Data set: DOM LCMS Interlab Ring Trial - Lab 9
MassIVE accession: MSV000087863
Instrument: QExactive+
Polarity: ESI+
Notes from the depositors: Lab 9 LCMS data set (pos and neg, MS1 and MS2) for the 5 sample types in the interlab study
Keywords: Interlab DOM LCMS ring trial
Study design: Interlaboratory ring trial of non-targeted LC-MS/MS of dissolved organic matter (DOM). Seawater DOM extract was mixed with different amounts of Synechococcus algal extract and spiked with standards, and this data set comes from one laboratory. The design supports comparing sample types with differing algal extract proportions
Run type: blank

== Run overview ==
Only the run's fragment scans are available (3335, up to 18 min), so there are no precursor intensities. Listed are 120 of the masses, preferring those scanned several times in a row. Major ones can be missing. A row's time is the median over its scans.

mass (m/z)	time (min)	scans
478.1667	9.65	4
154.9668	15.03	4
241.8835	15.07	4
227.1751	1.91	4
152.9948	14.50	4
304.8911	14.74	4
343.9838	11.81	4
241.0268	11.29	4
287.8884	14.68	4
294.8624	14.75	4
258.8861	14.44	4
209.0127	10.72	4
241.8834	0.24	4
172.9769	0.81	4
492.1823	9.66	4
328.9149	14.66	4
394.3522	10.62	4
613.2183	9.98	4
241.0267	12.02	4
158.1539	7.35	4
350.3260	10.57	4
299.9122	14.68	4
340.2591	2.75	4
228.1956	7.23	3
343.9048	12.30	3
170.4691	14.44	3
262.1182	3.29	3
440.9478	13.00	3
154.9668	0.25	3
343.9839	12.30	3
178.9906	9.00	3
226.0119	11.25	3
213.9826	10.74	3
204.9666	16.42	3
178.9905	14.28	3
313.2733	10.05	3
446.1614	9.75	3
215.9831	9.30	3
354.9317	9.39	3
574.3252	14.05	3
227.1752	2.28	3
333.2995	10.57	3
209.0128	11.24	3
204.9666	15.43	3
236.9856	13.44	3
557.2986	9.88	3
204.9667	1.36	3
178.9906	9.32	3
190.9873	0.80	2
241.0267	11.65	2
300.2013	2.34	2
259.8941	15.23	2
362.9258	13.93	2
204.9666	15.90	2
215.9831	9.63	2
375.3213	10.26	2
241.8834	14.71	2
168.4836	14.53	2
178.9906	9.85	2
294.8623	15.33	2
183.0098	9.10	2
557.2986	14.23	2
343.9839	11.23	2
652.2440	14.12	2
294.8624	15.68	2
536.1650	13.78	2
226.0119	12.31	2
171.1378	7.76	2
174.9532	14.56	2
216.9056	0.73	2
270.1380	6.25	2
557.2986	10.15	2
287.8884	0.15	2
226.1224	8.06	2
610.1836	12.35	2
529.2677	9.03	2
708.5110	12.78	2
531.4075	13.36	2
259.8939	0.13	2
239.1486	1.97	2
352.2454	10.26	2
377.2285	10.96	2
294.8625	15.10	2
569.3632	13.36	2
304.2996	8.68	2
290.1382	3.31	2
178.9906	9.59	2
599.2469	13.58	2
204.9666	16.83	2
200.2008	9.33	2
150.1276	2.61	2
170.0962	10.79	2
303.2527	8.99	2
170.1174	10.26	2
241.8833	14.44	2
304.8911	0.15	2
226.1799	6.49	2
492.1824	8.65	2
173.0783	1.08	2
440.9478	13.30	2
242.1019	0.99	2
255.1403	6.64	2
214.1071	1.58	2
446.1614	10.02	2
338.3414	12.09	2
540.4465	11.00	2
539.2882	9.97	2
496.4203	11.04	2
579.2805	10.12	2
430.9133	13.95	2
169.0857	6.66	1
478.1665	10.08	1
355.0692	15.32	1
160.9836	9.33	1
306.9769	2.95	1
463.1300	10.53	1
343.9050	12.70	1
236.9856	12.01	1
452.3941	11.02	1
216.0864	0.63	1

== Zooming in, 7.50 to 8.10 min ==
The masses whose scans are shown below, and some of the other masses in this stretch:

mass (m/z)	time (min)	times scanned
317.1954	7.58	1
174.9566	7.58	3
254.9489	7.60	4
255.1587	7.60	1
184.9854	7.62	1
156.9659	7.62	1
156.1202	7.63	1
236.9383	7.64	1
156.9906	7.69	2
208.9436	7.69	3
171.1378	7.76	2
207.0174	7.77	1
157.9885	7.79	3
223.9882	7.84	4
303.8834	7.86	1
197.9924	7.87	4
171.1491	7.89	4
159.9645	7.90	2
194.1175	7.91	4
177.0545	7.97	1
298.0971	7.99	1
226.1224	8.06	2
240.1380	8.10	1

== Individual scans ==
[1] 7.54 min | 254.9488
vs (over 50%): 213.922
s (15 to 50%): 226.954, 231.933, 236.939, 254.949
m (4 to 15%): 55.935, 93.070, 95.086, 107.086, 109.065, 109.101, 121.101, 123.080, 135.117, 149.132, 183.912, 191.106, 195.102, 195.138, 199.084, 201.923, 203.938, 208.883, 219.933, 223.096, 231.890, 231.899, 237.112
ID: Losses from the precursor: H2O to 236.939, CO to 226.954. No confident formula. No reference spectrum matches.

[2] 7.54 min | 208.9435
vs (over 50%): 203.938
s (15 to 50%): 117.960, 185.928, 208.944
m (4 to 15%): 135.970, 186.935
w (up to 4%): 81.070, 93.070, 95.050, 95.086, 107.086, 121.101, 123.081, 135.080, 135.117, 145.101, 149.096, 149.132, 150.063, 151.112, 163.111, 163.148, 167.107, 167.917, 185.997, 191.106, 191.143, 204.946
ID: Reads as inorganic or metal-containing ion.

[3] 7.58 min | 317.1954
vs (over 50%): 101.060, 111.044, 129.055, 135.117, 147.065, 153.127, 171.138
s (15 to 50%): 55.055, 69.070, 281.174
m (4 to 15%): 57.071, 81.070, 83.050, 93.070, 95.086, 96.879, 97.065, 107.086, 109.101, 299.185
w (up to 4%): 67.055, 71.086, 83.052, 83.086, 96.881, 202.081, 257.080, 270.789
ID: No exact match. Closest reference: 3-hydroxydecanoyl glutamic acid, CCCCCCCC(O)CC(=O)NC(CCC(=O)O)C(=O)O ([M+H]+ 318.1911), shifted by -0.9952 (+CH -N). (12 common, 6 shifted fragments) Ion C16H29O6+, neutral C16H28O6. The formula is firmer than the structure.
Peak assignments:
55.055 = C4H7+
57.071 = C4H9+
69.070 = C5H9+
81.070 = C6H9+
83.050 = C5H7O+
83.086 = C6H11+
93.070 = C7H9+
95.086 = C7H11+
97.065 = C6H9O+
101.060 = C5H9O2+
107.086 = C8H11+
109.101 = C8H13+
129.055 = C6H9O3+
135.117 = C10H15+
147.065 = C6H11O4+
153.127 = C10H17O+
281.174 = C16H25O4+ loss of 2 H2O
299.185 = C16H27O5+ loss of H2O

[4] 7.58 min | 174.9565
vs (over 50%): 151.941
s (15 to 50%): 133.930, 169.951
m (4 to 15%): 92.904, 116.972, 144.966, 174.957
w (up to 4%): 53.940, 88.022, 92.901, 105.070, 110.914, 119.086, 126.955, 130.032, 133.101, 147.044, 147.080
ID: Reads as inorganic or metal-containing ion.

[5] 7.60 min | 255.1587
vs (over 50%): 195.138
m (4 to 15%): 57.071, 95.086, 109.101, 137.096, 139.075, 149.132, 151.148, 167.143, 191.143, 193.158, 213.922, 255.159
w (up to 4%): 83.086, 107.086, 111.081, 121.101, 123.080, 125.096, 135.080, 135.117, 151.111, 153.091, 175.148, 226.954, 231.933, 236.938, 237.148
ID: C14H23O4+; most likely C14H22O4 as [M+H]+. No structure assigned.
Peak assignments:
57.071 = C4H9+
95.086 = C7H11+
109.101 = C8H13+
137.096 = C9H13O+
139.075 = C8H11O2+
149.132 = C11H17+
151.148 = C11H19+
167.143 = C11H19O+ loss of C3H4O3
191.143 = C13H19O+ loss of CH2O2 + H2O
193.158 = C13H21O+ loss of CH2O3
195.138 = C12H19O2+ loss of C2H4O2
255.159 = C14H23O4+ (precursor)

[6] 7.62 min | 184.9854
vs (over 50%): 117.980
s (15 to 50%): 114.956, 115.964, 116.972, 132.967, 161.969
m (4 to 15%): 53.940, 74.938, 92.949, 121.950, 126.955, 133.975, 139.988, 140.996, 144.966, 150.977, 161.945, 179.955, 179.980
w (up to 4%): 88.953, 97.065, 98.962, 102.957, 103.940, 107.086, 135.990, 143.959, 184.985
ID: Reads as inorganic or metal-containing ion.

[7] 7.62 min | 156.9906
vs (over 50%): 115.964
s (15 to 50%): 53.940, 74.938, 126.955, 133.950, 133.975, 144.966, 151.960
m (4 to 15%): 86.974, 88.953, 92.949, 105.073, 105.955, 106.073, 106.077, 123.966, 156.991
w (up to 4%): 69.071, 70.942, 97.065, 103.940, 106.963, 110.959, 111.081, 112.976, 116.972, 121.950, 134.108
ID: Reads as inorganic or metal-containing ion.

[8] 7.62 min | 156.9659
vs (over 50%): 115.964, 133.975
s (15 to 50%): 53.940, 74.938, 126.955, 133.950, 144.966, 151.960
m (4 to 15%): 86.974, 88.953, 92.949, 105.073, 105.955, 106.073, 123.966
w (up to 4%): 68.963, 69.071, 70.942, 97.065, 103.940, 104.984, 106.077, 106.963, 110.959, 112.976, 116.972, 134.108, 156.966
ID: Reads as inorganic or metal-containing ion.

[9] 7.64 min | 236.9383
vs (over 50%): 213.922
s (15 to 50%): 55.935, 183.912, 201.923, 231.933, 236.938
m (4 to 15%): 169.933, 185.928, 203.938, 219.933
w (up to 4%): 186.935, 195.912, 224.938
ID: Reads as inorganic or metal-containing ion.

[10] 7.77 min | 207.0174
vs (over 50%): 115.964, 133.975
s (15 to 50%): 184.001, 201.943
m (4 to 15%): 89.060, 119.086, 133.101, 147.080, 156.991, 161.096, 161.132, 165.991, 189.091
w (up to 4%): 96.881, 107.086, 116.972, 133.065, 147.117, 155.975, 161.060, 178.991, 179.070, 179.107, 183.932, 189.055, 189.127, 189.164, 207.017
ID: No confident formula. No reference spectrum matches.

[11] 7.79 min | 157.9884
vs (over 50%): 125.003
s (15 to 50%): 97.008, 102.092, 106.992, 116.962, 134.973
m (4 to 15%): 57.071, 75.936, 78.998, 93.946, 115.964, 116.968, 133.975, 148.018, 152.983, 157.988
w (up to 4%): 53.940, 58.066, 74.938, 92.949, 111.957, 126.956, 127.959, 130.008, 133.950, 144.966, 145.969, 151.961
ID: Probably not a sample metabolite as such: calcium adduct ion, CaC5H5NONa+.

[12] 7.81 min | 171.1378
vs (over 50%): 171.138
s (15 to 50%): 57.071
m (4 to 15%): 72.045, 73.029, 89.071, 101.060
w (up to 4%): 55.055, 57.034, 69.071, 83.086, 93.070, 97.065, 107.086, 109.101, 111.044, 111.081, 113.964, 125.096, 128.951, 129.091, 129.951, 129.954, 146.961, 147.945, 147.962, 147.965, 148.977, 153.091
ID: C10H19O2+; most likely C10H18O2 as [M+H]+. No structure assigned.
Peak assignments:
55.055 = C4H7+
57.034 = C3H5O+
57.071 = C4H9+
69.071 = C5H9+
73.029 = C3H5O2+ loss of C7H14
83.086 = C6H11+ loss of C4H8O2
93.070 = C7H9+
97.065 = C6H9O+ loss of C4H10O
101.060 = C5H9O2+ loss of C5H10
107.086 = C8H11+
109.101 = C8H13+ loss of C2H6O2
111.081 = C7H11O+ loss of C3H8O
125.096 = C8H13O+ loss of C2H6O
129.091 = C7H13O2+ loss of C3H6
171.138 = C10H19O2+ (precursor)

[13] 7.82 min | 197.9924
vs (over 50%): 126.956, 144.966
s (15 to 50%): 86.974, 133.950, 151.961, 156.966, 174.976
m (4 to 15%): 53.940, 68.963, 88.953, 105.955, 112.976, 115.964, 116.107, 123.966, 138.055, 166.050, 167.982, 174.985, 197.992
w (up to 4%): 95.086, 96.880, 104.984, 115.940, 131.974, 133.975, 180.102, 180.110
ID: Reads as inorganic or metal-containing ion.

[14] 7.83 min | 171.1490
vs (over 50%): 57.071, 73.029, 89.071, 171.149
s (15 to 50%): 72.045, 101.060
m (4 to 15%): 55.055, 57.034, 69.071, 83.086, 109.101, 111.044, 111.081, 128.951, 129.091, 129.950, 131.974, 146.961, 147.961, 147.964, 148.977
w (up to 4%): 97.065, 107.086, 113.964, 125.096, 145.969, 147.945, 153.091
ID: C9H19N2O+; most likely C9H18N2O as [M+H]+. No structure assigned. This scan alone may not settle the call.
Peak assignments:
55.055 = C4H7+
57.034 = C3H5O+
57.071 = C4H9+
69.071 = C5H9+
72.045 = C3H6NO+ loss of C6H13N
83.086 = C6H11+ loss of C3H8N2O
89.071 = C3H9N2O+ loss of C6H10
97.065 = C6H9O+ loss of C3H10N2
107.086 = C8H11+
109.101 = C8H13+ loss of CH6N2O
111.081 = C7H11O+ loss of C2H8N2
125.096 = C8H13O+ loss of CH6N2
171.149 = C9H19N2O+ (precursor)

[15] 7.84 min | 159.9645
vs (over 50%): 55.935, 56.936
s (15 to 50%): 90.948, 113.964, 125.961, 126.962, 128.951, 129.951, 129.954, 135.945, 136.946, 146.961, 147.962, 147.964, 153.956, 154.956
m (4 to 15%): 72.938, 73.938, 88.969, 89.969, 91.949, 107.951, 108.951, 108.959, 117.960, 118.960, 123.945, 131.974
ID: Reads as inorganic or metal-containing ion.

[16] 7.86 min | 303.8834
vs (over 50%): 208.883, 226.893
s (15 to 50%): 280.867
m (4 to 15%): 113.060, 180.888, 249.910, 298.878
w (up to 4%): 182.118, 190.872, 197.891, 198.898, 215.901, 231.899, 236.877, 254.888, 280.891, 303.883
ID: Reads as inorganic or metal-containing ion.

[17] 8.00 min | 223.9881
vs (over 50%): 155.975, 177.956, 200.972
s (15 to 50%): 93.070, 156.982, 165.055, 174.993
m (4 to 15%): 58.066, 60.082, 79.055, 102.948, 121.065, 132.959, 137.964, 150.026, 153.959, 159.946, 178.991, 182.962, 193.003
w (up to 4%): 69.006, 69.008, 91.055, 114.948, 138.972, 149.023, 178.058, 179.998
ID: Reads as inorganic or metal-containing ion.

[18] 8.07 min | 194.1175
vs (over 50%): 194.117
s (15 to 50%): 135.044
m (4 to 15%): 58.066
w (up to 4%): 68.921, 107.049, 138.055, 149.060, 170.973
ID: Tentatively (4-carboxyphenyl)methyl-trimethylazanium, C[N+](C)(C)Cc1ccc(C(=O)O)cc1 or a related isomer (C11H16NO2, [M]+).
Peak assignments:
58.066 = C3H8N+
135.044 = C8H7O2+ loss of C3H9N
194.117 = C11H16NO2+ (precursor)
Chance of each structure for C11H16NO2 [M]+:
(4-carboxyphenyl)methyl-trimethylazanium, C[N+](C)(C)Cc1ccc(C(=O)O)cc1 0.35
(3-carboxyphenyl)methyl-trimethylazanium, C[N+](C)(C)Cc1cccc(C(=O)O)c1 0.06
not listed 0.59

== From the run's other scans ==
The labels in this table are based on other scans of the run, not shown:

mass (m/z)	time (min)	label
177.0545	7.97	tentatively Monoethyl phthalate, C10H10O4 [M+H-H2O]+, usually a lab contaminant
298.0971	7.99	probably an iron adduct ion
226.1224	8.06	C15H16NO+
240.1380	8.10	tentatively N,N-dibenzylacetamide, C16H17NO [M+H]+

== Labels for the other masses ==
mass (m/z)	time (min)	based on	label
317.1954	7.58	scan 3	probably C16H28O6 [M+H]+
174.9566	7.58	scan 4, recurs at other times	probably an inorganic or metal-containing ion (perhaps background, or a peak's tail)
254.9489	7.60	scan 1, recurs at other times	unlabelled (perhaps background, or a peak's tail)
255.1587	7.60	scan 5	probably C14H22O4 [M+H]+
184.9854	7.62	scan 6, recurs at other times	probably an inorganic or metal-containing ion (perhaps background, or a peak's tail)
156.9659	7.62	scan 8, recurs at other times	probably an inorganic or metal-containing ion (perhaps background, or a peak's tail)
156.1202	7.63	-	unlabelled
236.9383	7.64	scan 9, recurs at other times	probably an inorganic or metal-containing ion (perhaps background, or a peak's tail)
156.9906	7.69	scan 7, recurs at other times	probably an inorganic or metal-containing ion (perhaps background, or a peak's tail)
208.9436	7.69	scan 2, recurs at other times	probably an inorganic or metal-containing ion (perhaps background, or a peak's tail)
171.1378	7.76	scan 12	probably C10H18O2 [M+H]+
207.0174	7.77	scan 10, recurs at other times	unlabelled (perhaps background, or a peak's tail)
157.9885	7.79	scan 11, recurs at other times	probably a calcium adduct ion (perhaps background, or a peak's tail)
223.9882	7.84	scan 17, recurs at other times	probably an inorganic or metal-containing ion (perhaps background, or a peak's tail)
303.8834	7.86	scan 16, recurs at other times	probably an inorganic or metal-containing ion (perhaps background, or a peak's tail)
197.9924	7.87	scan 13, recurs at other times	probably an inorganic or metal-containing ion (perhaps background, or a peak's tail)
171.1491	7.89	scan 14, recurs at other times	probably C9H18N2O [M+H]+ (perhaps background, or a peak's tail)
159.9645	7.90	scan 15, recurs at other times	probably an inorganic or metal-containing ion (perhaps background, or a peak's tail)
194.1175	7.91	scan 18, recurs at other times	tentatively (4-carboxyphenyl)methyl-trimethylazanium or an isomer, C11H16NO2 [M]+, usually a lab contaminant (perhaps background, or a peak's tail)